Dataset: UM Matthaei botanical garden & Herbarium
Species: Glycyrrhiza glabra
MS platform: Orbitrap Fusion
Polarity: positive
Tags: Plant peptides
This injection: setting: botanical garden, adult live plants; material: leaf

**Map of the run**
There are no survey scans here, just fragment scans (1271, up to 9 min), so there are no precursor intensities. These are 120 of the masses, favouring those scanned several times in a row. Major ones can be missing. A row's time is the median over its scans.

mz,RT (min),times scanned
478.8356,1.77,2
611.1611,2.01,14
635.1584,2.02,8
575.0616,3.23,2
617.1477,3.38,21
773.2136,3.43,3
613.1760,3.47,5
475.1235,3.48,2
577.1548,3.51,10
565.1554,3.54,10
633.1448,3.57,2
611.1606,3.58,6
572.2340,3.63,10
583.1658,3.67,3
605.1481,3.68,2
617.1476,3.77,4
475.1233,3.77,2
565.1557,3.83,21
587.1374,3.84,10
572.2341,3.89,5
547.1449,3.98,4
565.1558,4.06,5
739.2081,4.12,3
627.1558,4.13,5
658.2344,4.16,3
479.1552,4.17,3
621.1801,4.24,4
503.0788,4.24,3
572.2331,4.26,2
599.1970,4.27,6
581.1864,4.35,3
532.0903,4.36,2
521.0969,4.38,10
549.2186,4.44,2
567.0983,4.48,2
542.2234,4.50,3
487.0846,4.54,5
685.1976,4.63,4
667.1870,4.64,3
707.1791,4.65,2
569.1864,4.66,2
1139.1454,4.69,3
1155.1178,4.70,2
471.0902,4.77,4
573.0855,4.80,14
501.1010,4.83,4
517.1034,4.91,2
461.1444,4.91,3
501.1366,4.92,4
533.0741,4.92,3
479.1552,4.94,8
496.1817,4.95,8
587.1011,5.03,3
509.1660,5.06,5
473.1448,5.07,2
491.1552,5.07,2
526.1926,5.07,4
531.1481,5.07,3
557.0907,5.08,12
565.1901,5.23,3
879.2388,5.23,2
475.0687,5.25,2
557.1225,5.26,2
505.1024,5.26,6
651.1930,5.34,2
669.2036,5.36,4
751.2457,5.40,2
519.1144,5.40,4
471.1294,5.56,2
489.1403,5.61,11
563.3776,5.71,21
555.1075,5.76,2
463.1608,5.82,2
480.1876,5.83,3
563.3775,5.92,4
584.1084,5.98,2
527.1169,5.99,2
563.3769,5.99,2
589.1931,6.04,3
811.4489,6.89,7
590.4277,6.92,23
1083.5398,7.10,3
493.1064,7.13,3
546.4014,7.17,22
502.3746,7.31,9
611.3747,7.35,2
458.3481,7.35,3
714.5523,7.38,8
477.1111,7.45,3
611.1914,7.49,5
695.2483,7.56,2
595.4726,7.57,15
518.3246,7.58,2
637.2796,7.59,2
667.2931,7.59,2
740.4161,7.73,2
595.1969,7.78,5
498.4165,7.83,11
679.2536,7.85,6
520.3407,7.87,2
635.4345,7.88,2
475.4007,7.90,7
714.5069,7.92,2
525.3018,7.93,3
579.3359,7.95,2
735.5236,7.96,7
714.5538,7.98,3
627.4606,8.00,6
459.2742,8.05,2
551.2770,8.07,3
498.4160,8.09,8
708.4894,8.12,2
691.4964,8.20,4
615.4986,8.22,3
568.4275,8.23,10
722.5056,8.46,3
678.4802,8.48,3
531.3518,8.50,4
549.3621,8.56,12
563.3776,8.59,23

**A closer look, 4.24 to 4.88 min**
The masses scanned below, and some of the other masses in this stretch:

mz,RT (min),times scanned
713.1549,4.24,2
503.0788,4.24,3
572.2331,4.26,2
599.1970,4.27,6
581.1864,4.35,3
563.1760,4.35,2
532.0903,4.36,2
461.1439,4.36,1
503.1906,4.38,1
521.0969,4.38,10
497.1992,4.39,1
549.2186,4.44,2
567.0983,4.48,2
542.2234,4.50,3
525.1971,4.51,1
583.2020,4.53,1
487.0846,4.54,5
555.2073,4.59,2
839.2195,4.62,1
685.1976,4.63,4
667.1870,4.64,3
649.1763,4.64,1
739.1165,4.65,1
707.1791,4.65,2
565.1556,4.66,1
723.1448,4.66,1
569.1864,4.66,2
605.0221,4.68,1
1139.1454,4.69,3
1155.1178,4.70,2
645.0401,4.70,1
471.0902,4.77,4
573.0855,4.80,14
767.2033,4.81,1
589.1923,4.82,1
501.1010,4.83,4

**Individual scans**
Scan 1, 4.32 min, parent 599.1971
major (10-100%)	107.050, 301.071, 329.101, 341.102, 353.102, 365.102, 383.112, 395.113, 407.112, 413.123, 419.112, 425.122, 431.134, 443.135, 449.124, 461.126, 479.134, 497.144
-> Likely Phloretin + C-Hex, C-Hex, O=C(CCc1ccc(O)cc1)c1c(O)c(C2OC(CO)C(O)C(O)C2O)c(O)c(C2OC(CO)C(O)C(O)C2O)c1O (C27H34O15, [M+H]+). Likely class: Linear 1,3-diarylpropanoids.
Fragment ions:
m/z 107.050 C7H7O+ hydroxybenzyl
m/z 301.071 C16H13O6+
m/z 329.101 C18H17O6+
m/z 341.102 C19H17O6+
m/z 419.112 C24H19O7+
m/z 431.134 C22H23O9+
m/z 449.124 C25H21O8+
m/z 479.134 C26H23O9+
m/z 497.144 C26H25O10+
Candidates for C27H34O15 [M+H]+, with the chance of each:
Phloretin + C-Hex, C-Hex, O=C(CCc1ccc(O)cc1)c1c(O)c(C2OC(CO)C(O)C(O)C2O)c(O)c(C2OC(CO)C(O)C(O)C2O)c1O (0.75)
O=C(CCc1cc(C2OC(CO)C(O)C(O)C2O)c(O)c(C2OC(CO)C(O)C(O)C2O)c1)c1c(O)cc(O)cc1O (0.04)
none of these (0.21)

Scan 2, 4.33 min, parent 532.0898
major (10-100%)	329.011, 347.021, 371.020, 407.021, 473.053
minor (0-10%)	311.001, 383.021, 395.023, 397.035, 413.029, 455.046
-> Losses from the precursor: C8H13NO5 to 329.011. Tentative formulas, best first: C24H22NO11S+, score 0.59. Assuming C24H22NO11S+: fragment formulas: 473.053 C22H17O10S+, 407.021 C21H11O7S+, 395.023 C20H11O7S+, 383.021 C19H11O7S+, 347.021 C16H11O7S+, 329.011 C16H9O6S+. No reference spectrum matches.

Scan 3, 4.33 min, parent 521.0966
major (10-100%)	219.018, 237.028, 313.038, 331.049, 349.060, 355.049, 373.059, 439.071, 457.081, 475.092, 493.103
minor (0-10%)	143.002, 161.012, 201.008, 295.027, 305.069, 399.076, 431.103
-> Losses from the precursor: CO to 493.103, CH2O2 to 475.092, CH2O2 + H2O to 457.081. Tentative formulas, best first: C20H27O12P2+, score 0.52; C21H21N4O10S+, score 0.10. Top candidate: [M+H]+ of C20H26O12P2. Assuming C20H27O12P2+: peaks explained: 493.103 C19H27O11P2+, 475.092 C19H25O10P2+, 457.081 C19H23O9P2+, 439.071 C19H21O8P2+, 431.103 C18H25O8P2+, 399.076 C17H21O7P2+, 373.059 C15H19O7P2+, 355.049 C15H17O6P2+, 349.060 C13H19O7P2+, 331.049 C13H17O6P2+, 313.038 C13H15O5P2+, 295.027 C13H13O4P2+, 237.028 C4H15O7P2+, 219.018 C4H13O6P2+, 201.008 C4H11O5P2+, 161.012 C2H11O4P2+, 143.002 C2H9O3P2+. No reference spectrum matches.

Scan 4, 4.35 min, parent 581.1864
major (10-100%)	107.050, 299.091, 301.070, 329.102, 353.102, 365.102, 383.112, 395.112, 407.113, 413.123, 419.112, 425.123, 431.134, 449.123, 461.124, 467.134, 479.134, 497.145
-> Appears at about the same time as scan 1, and together they fit one molecule, C27H34O15, as [M+H]+ there and [M+H-H2O]+ here. The ion is then C27H33O14+.
Fragment ions:
m/z 107.050 C7H7O+
m/z 299.091 C17H15O5+
m/z 329.102 C18H17O6+
m/z 353.102 C20H17O6+
m/z 383.112 C21H19O7+
m/z 413.123 C22H21O8+
m/z 419.112 C24H19O7+
m/z 431.134 C22H23O9+
m/z 449.123 C25H21O8+
m/z 461.124 C26H21O8+
m/z 467.134 C25H23O9+
m/z 479.134 C26H23O9+
m/z 497.145 C26H25O10+

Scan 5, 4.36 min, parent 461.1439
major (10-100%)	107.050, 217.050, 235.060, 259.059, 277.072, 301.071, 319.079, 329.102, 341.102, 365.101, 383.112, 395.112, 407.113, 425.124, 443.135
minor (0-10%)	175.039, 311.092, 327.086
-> Ion formula C23H25O10+; adduct and structure open.
Fragment ions:
m/z 107.050 C7H7O+
m/z 175.039 C10H7O3+
m/z 217.050 C12H9O4+
m/z 235.060 C12H11O5+
m/z 259.059 C14H11O5+
m/z 277.072 C14H13O6+
m/z 301.071 C16H13O6+
m/z 311.092 C18H15O5+
m/z 327.086 C18H15O6+
m/z 329.102 C18H17O6+
m/z 341.102 C19H17O6+
m/z 365.101 C21H17O6+
m/z 383.112 C21H19O7+ (C2H6O3 lost)
m/z 395.112 C22H19O7+
m/z 407.113 C23H19O7+ (3 H2O lost)
m/z 425.124 C23H21O8+ (2 H2O lost)
m/z 443.135 C23H23O9+ (H2O lost)

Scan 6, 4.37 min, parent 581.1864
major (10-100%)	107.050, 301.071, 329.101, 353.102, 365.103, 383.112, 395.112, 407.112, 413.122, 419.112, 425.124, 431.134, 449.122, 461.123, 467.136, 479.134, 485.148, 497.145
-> Comes out with scan 1, and together they fit one molecule, C27H34O15, as [M+H]+ there and [M+H-H2O]+ here. So this ion is probably C27H33O14+.
Fragment ions:
m/z 107.050 C7H7O+
m/z 329.101 C18H17O6+
m/z 353.102 C20H17O6+
m/z 383.112 C21H19O7+
m/z 419.112 C24H19O7+
m/z 431.134 C22H23O9+
m/z 449.122 C25H21O8+
m/z 467.136 C25H23O9+
m/z 479.134 C26H23O9+
m/z 497.145 C26H25O10+

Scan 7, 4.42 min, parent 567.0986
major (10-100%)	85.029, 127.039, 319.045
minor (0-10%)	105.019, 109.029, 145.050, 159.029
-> Ion C24H23O16+, likely [M+H]+ of C24H22O16; structure open. Likely class: Flavonoids.
Fragment ions:
m/z 85.029 C4H5O2+
m/z 109.029 C6H5O2+
m/z 127.039 C6H7O3+
m/z 159.029 C6H7O5+
m/z 319.045 C15H11O8+
Candidates for C24H22O16 [M+H]+, with the chance of each:
O=C(O)CC(=O)OCC1OC(Oc2c(-c3ccc(O)c(O)c3)oc3c(O)c(O)cc(O)c3c2=O)C(O)C(O)C1O (in silico) (0.05)
O=C(O)CC(=O)OCC1OC(Oc2c(-c3ccc(O)c(O)c3)oc3cc(O)c(O)c(O)c3c2=O)C(O)C(O)C1O (in silico) (0.05)
none of these (0.90)

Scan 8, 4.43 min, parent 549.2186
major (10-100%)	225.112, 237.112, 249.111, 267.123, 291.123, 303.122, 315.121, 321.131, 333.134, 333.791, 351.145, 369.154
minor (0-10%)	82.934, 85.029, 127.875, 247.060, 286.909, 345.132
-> Ion C24H37O14+, likely [M+H]+ of C24H36O14; structure open. Likely class: Organooxygen compounds.
Fragment ions:
m/z 85.029 C4H5O2+
m/z 225.112 C12H17O4+
m/z 237.112 C13H17O4+
m/z 247.060 C13H11O5+
m/z 249.111 C14H17O4+
m/z 267.123 C14H19O5+
m/z 291.123 C16H19O5+
m/z 351.145 C18H23O7+
m/z 369.154 C18H25O8+

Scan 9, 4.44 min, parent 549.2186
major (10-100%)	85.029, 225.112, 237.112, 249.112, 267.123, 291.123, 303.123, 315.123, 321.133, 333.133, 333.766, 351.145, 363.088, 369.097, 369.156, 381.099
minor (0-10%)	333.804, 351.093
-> Ion C24H37O14+, likely [M+H]+ of C24H36O14; structure open. Likely class: Organooxygen compounds.
Fragment ions:
m/z 85.029 C4H5O2+
m/z 225.112 C12H17O4+
m/z 237.112 C13H17O4+
m/z 249.112 C14H17O4+
m/z 267.123 C14H19O5+
m/z 291.123 C16H19O5+
m/z 321.133 C17H21O6+
m/z 351.093 C13H19O11+
m/z 351.145 C18H23O7+
m/z 369.156 C18H25O8+

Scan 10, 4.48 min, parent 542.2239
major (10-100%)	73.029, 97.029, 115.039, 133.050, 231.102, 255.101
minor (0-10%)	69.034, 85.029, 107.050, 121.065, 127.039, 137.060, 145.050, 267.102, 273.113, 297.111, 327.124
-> Ion C25H36NO12+, likely [M+NH4]+ of C25H32O12; structure open. Likely class: Stilbenes.
Fragment ions:
m/z 73.029 C3H5O2+
m/z 85.029 C4H5O2+
m/z 97.029 C5H5O2+
m/z 115.039 C5H7O3+
m/z 121.065 C8H9O+
m/z 127.039 C6H7O3+
m/z 133.050 C5H9O4+
m/z 137.060 C8H9O2+
m/z 145.050 C6H9O4+
m/z 231.102 C14H15O3+
m/z 255.101 C16H15O3+
m/z 273.113 C16H17O4+
m/z 297.111 C18H17O4+

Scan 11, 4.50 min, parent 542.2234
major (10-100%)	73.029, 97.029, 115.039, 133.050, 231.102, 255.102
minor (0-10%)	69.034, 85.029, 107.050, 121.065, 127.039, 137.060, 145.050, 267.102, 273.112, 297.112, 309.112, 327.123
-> Ion C25H36NO12+, likely [M+NH4]+ of C25H32O12; structure open. Likely class: Stilbenes.
Fragment ions:
m/z 73.029 C3H5O2+
m/z 85.029 C4H5O2+
m/z 97.029 C5H5O2+
m/z 115.039 C5H7O3+
m/z 121.065 C8H9O+
m/z 127.039 C6H7O3+
m/z 133.050 C5H9O4+
m/z 137.060 C8H9O2+
m/z 145.050 C6H9O4+
m/z 231.102 C14H15O3+
m/z 255.102 C16H15O3+
m/z 267.102 C17H15O3+
m/z 273.112 C16H17O4+
m/z 297.112 C18H17O4+

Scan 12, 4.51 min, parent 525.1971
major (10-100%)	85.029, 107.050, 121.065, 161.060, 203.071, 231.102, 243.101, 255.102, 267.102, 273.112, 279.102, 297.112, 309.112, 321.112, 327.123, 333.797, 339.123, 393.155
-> Elutes with scan 10, and together they fit one molecule, C25H32O12, as [M+NH4]+ there and [M+H]+ here. So this ion is probably C25H33O12+.
Fragment ions:
m/z 85.029 C4H5O2+
m/z 107.050 C7H7O+
m/z 121.065 C8H9O+
m/z 161.060 C10H9O2+
m/z 203.071 C12H11O3+
m/z 231.102 C14H15O3+
m/z 243.101 C15H15O3+
m/z 255.102 C16H15O3+
m/z 267.102 C17H15O3+
m/z 273.112 C16H17O4+
m/z 279.102 C18H15O3+
m/z 297.112 C18H17O4+
m/z 327.123 C19H19O5+
m/z 393.155 C20H25O8+
Candidates for C25H32O12 [M+H]+, with the chance of each:
Ligstroside, CC=C1C(OC2OC(CO)C(O)C(O)C2O)OC=C(C(=O)OC)C1CC(=O)OCCc1ccc(O)cc1 (0.14)
none of these (0.86)

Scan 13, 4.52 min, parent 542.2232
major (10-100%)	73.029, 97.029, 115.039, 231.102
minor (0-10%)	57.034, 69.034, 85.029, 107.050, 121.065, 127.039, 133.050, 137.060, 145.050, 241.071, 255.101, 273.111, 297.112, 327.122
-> Ion C25H36NO12+, likely [M+NH4]+ of C25H32O12; structure open. Likely class: Stilbenes.
Fragment ions:
m/z 73.029 C3H5O2+
m/z 85.029 C4H5O2+
m/z 97.029 C5H5O2+
m/z 115.039 C5H7O3+
m/z 121.065 C8H9O+
m/z 127.039 C6H7O3+
m/z 133.050 C5H9O4+
m/z 137.060 C8H9O2+
m/z 145.050 C6H9O4+
m/z 231.102 C14H15O3+
m/z 255.101 C16H15O3+
m/z 273.111 C16H17O4+
m/z 297.112 C18H17O4+

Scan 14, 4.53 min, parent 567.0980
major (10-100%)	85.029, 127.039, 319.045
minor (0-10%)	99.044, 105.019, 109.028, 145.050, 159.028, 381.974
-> Ion C24H23O16+, likely [M+H]+ of C24H22O16; structure open. Likely class: Flavonoids.
Fragment ions:
m/z 85.029 C4H5O2+
m/z 105.019 C3H5O4+
m/z 109.028 C6H5O2+
m/z 127.039 C6H7O3+
m/z 159.028 C6H7O5+
m/z 319.045 C15H11O8+
Candidates for C24H22O16 [M+H]+, with the chance of each:
O=C(O)CC(=O)OCC1OC(Oc2c(-c3ccc(O)c(O)c3)oc3c(O)c(O)cc(O)c3c2=O)C(O)C(O)C1O (in silico) (0.05)
O=C(O)CC(=O)OCC1OC(Oc2c(-c3ccc(O)c(O)c3)oc3cc(O)c(O)c(O)c3c2=O)C(O)C(O)C1O (in silico) (0.05)
none of these (0.90)

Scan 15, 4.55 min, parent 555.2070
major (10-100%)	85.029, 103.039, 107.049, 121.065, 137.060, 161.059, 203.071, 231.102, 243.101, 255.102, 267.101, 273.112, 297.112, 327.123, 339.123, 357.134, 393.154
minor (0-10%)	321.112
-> Ion C26H35O13+, likely [M+H]+ of C26H34O13; structure open. Likely class: Stilbenes.
Fragment ions:
m/z 85.029 C4H5O2+
m/z 103.039 C4H7O3+
m/z 107.049 C7H7O+
m/z 121.065 C8H9O+
m/z 137.060 C8H9O2+
m/z 161.059 C10H9O2+
m/z 203.071 C12H11O3+
m/z 231.102 C14H15O3+
m/z 243.101 C15H15O3+
m/z 255.102 C16H15O3+
m/z 267.101 C17H15O3+
m/z 273.112 C16H17O4+
m/z 297.112 C18H17O4+
m/z 327.123 C19H19O5+
m/z 357.134 C20H21O6+
m/z 393.154 C20H25O8+

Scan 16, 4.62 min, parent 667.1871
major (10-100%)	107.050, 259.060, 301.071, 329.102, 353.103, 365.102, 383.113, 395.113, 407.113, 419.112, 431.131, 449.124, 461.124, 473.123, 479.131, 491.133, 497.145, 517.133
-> Ion C30H35O17+, likely [M+H]+ of C30H34O17; structure open.
Fragment ions:
m/z 107.050 C7H7O+
m/z 259.060 C14H11O5+
m/z 301.071 C16H13O6+
m/z 329.102 C18H17O6+
m/z 353.103 C20H17O6+
m/z 365.102 C21H17O6+
m/z 383.113 C21H19O7+
m/z 395.113 C22H19O7+
m/z 407.113 C23H19O7+
m/z 473.123 C27H21O8+
m/z 491.133 C27H23O9+
m/z 497.145 C26H25O10+
m/z 517.133 C25H25O12+

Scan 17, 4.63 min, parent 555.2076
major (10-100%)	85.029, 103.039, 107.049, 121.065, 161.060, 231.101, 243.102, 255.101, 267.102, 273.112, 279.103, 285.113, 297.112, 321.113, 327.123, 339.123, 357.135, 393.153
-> Ion C26H35O13+, likely [M+H]+ of C26H34O13; structure open. Likely class: Stilbenes.
Fragment ions:
m/z 85.029 C4H5O2+
m/z 103.039 C4H7O3+
m/z 107.049 C7H7O+
m/z 121.065 C8H9O+
m/z 161.060 C10H9O2+
m/z 231.101 C14H15O3+
m/z 243.102 C15H15O3+
m/z 255.101 C16H15O3+
m/z 267.102 C17H15O3+
m/z 273.112 C16H17O4+
m/z 279.103 C18H15O3+
m/z 285.113 C17H17O4+
m/z 297.112 C18H17O4+
m/z 327.123 C19H19O5+
m/z 357.135 C20H21O6+

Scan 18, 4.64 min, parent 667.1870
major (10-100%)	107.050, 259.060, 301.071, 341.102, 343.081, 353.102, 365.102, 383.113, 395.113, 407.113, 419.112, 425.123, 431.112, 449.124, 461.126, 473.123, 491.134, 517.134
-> Ion C30H35O17+, likely [M+H]+ of C30H34O17; structure open.
Fragment ions:
m/z 107.050 C7H7O+
m/z 259.060 C14H11O5+
m/z 301.071 C16H13O6+
m/z 341.102 C19H17O6+
m/z 343.081 C18H15O7+
m/z 353.102 C20H17O6+
m/z 365.102 C21H17O6+
m/z 383.113 C21H19O7+
m/z 395.113 C22H19O7+
m/z 407.113 C23H19O7+
m/z 425.123 C23H21O8+
m/z 473.123 C27H21O8+
m/z 491.134 C27H23O9+
m/z 517.134 C25H25O12+

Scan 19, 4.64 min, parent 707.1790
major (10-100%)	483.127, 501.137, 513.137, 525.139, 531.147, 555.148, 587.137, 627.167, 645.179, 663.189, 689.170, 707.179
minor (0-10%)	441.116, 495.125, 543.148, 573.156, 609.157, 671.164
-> Ion C30H36NaO18+, likely [M+Na]+ of C30H36O18; structure open.
Fragment ions:
m/z 441.116 C21H22NaO9+
m/z 495.125 C24H24NaO10+
m/z 531.147 C24H28NaO12+
m/z 573.156 C26H30NaO13+
m/z 627.167 C29H32NaO14+ (CH4O4 lost)
m/z 645.179 C29H34NaO15+ (CH2O3 lost)
m/z 663.189 C29H36NaO16+ (CO2 lost)
m/z 689.170 C30H34NaO17+ (H2O lost)
m/z 707.179 C30H36NaO18+ (precursor)

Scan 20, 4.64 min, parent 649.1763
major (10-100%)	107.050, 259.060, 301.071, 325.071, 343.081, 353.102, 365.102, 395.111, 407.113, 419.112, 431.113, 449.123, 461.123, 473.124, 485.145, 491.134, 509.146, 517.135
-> Elutes with scan 16, and the two masses fit one molecule, C30H34O17, as [M+H]+ there and [M+H-H2O]+ here. That would make the ion C30H33O16+.
Fragment ions:
m/z 107.050 C7H7O+
m/z 259.060 C14H11O5+
m/z 301.071 C16H13O6+
m/z 325.071 C18H13O6+
m/z 343.081 C18H15O7+
m/z 353.102 C20H17O6+
m/z 365.102 C21H17O6+
m/z 395.111 C22H19O7+
m/z 407.113 C23H19O7+
m/z 419.112 C24H19O7+
m/z 449.123 C25H21O8+
m/z 473.124 C27H21O8+
m/z 485.145 C25H25O10+
m/z 491.134 C27H23O9+
m/z 509.146 C27H25O10+
m/z 517.135 C25H25O12+

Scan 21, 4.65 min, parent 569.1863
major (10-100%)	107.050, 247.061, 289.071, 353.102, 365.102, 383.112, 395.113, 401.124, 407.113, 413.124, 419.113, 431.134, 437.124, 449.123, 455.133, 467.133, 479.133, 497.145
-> Ion C26H33O14+, likely [M+H]+ of C26H32O14; structure open.
Fragment ions:
m/z 107.050 C7H7O+
m/z 247.061 C13H11O5+
m/z 289.071 C15H13O6+
m/z 401.124 C21H21O8+
m/z 407.113 C23H19O7+
m/z 419.113 C24H19O7+
m/z 431.134 C22H23O9+
m/z 437.124 C24H21O8+
m/z 449.123 C25H21O8+
m/z 455.133 C24H23O9+
m/z 467.133 C25H23O9+
m/z 479.133 C26H23O9+
m/z 497.145 C26H25O10+

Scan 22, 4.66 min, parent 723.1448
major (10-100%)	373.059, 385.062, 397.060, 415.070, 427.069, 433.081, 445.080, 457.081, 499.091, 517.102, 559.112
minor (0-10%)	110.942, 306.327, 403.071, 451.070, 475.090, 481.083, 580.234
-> Tentative formulas, best first: C22H36NaO25+, score 0.10. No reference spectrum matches.

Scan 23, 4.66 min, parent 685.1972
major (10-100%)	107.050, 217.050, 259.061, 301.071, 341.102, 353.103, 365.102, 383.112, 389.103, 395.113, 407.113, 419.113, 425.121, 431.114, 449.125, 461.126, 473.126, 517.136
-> Comes out with scan 19, and the two masses fit one molecule, C30H36O18, as [M+Na]+ there and [M+H]+ here. That would make the ion C30H37O18+.
Fragment ions:
m/z 107.050 C7H7O+
m/z 217.050 C12H9O4+
m/z 259.061 C14H11O5+
m/z 301.071 C16H13O6+
m/z 341.102 C19H17O6+
m/z 353.103 C20H17O6+
m/z 365.102 C21H17O6+
m/z 383.112 C21H19O7+
m/z 395.113 C22H19O7+
m/z 425.121 C23H21O8+
m/z 473.126 C27H21O8+
m/z 517.136 C25H25O12+
Candidates for C30H36O18 [M+H]+, with the chance of each:
O=C(O)CC(=O)OCC1OC(c2c(O)c(C(=O)CCc3ccc(O)cc3)c(O)c(C3OC(CO)C(O)C(O)C3O)c2O)C(O)C(O)C1O (in silico) (0.11)
none of these (0.89)

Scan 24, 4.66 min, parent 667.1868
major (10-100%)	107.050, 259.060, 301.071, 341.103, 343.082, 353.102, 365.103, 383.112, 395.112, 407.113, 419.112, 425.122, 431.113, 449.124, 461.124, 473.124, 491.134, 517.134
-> Ion C30H35O17+, likely [M+H]+ of C30H34O17; structure open.
Fragment ions:
m/z 107.050 C7H7O+
m/z 259.060 C14H11O5+
m/z 301.071 C16H13O6+
m/z 341.103 C19H17O6+
m/z 343.082 C18H15O7+
m/z 353.102 C20H17O6+
m/z 365.103 C21H17O6+
m/z 383.112 C21H19O7+
m/z 395.112 C22H19O7+
m/z 407.113 C23H19O7+
m/z 425.122 C23H21O8+
m/z 473.124 C27H21O8+
m/z 491.134 C27H23O9+
m/z 517.134 C25H25O12+

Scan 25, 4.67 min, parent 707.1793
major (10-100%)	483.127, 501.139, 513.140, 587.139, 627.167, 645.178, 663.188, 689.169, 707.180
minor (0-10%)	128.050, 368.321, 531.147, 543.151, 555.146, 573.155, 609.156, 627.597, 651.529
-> Ion C30H36NaO18+, likely [M+Na]+ of C30H36O18; structure open.
Fragment ions:
m/z 531.147 C24H28NaO12+
m/z 555.146 C26H28NaO12+
m/z 573.155 C26H30NaO13+
m/z 627.167 C29H32NaO14+ (CH4O4 lost)
m/z 645.178 C29H34NaO15+ (CH2O3 lost)
m/z 663.188 C29H36NaO16+ (CO2 lost)
m/z 689.169 C30H34NaO17+ (H2O lost)
m/z 707.180 C30H36NaO18+ (precursor)

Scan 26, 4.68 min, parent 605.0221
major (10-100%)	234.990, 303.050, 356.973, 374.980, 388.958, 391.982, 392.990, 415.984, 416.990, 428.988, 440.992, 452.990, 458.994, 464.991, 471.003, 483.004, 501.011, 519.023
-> Losses from the precursor: C3H2O3 to 519.023. Formula: undetermined. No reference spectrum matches.

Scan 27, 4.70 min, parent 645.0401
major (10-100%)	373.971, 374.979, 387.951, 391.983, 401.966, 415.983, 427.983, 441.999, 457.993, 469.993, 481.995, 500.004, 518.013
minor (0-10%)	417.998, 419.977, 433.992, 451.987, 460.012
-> Likely inorganic or metal-containing ion.

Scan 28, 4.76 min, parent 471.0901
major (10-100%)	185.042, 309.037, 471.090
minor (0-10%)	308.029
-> Likely Kaempferol-3-O-glucoside, O=c1c(OC2OC(CO)C(O)C(O)C2O)c(-c2ccc(O)cc2)oc2cc(O)cc(O)c12 or a close isomer (C21H20O11, [M+Na]+). Likely class: Flavonoids.
Fragment ions:
m/z 185.042 C6H10NaO5+
m/z 308.029 C15H9NaO6+•
m/z 309.037 C15H10NaO6+
m/z 471.090 C21H20NaO11+ (precursor)

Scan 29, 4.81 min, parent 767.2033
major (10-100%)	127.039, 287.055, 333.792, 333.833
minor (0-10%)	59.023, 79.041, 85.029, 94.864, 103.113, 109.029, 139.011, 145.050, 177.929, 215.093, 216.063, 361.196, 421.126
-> Ion formula C34H39O20+; adduct and structure open. Likely class: Flavonoids.
Fragment ions:
m/z 85.029 C4H5O2+
m/z 109.029 C6H5O2+
m/z 127.039 C6H7O3+
m/z 215.093 C10H15O5+
m/z 287.055 C15H11O6+
m/z 361.196 C28H25+

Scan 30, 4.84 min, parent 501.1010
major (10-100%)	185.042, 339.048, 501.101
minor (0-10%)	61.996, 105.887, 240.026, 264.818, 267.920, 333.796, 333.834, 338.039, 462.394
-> Tentatively Isorhamnetin-3-O-glucoside, COc1cc(-c2oc3cc(O)cc(O)c3c(=O)c2OC2OC(CO)C(O)C(O)C2O)ccc1O or a related isomer (C22H22O12, [M+Na]+). Likely class: Flavonoids.
Fragment ions:
m/z 185.042 C6H10NaO5+
m/z 338.039 C16H11NaO7+•
m/z 339.048 C16H12NaO7+
m/z 501.101 C22H22NaO12+ (precursor)

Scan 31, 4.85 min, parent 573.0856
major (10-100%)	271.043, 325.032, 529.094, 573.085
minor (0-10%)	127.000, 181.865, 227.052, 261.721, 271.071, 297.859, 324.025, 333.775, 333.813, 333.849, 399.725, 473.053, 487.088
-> Formula C24H22O15, ion [M+Na]+. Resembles Quercetin 3-O-malonylglucoside (O=C(O)CC(=O)OCC1OC(Oc2c(-c3ccc(O)c(O)c3)oc3cc(O)cc(O)c3c2=O)C(O)C(O)C1O) but not peak for peak; possibly an isomer. Belongs to Phenylpropanoids and polyketides > Flavonoids.
Fragment ions:
m/z 127.000 C3H4NaO4+
m/z 227.052 C8H12NaO6+
m/z 271.043 C9H12NaO8+
m/z 324.025 C15H9NaO7+•
m/z 325.032 C15H10NaO7+
m/z 529.094 C23H22NaO13+ (CO2 lost)
m/z 573.085 C24H22NaO15+ (precursor)

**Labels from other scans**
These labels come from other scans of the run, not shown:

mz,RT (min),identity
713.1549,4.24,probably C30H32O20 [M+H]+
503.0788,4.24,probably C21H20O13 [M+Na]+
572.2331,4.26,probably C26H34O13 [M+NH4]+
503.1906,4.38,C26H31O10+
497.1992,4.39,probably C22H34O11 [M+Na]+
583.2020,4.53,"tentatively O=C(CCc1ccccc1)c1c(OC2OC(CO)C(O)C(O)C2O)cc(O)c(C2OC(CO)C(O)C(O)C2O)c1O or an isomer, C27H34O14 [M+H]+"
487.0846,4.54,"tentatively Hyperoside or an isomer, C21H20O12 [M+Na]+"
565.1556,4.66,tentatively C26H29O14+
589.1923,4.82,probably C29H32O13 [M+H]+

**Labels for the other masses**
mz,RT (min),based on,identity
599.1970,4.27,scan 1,"likely Phloretin + C-Hex, C-Hex, C27H34O15 [M+H]+"
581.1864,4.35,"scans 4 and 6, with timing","probably [M+H-H2O]+ of the molecule that gives 599.1970 (likely Phloretin + C-Hex, C-Hex)"
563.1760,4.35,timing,"probably [M+H-2H2O]+ of the molecule that gives 599.1970 (likely Phloretin + C-Hex, C-Hex)"
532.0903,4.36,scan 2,unassigned
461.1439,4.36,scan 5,C23H25O10+
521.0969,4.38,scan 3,unassigned
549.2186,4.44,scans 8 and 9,probably C24H36O14 [M+H]+
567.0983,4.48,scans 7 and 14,probably C24H22O16 [M+H]+
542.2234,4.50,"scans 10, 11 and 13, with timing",probably [M+NH4]+ of the molecule that gives 525.1971 (C25H32O12)
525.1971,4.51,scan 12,probably C25H32O12 [M+H]+
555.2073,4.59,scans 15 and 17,probably C26H34O13 [M+H]+
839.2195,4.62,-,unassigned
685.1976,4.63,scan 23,probably C30H36O18 [M+H]+
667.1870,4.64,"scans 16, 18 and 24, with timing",probably [M+H-H2O]+ of the molecule that gives 685.1976 (C30H36O18)
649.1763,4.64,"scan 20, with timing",probably [M+H-2H2O]+ of the molecule that gives 685.1976 (C30H36O18)
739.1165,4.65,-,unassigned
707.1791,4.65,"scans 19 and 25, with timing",probably [M+Na]+ of the molecule that gives 685.1976 (C30H36O18)
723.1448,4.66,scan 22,unassigned
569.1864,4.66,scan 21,probably C26H32O14 [M+H]+
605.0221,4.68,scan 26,unassigned
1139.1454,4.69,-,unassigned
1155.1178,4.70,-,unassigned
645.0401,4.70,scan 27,probably an inorganic or metal-containing ion
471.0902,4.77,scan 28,"likely Kaempferol-3-O-glucoside or an isomer, C21H20O11 [M+Na]+"
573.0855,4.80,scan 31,"tentatively Quercetin 3-O-malonylglucoside or an isomer, C24H22O15 [M+Na]+"
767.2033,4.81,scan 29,C34H39O20+
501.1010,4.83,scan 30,"tentatively Isorhamnetin-3-O-glucoside or an isomer, C22H22O12 [M+Na]+"

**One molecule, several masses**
- At 4.27 min, 3 masses probably come from one molecule, likely Phloretin + C-Hex, C-Hex (C27H34O15): 599.1970 [M+H]+, 581.1864 [M+H-H2O]+ and 563.1760 [M+H-2H2O]+.
- At 4.51 min, 2 masses probably come from one molecule, C25H32O12: 525.1971 [M+H]+ and 542.2234 [M+NH4]+.
- At 4.63 min, 4 masses probably come from one molecule, C30H36O18: 685.1976 [M+H]+, 707.1791 [M+Na]+, 667.1870 [M+H-H2O]+ and 649.1763 [M+H-2H2O]+.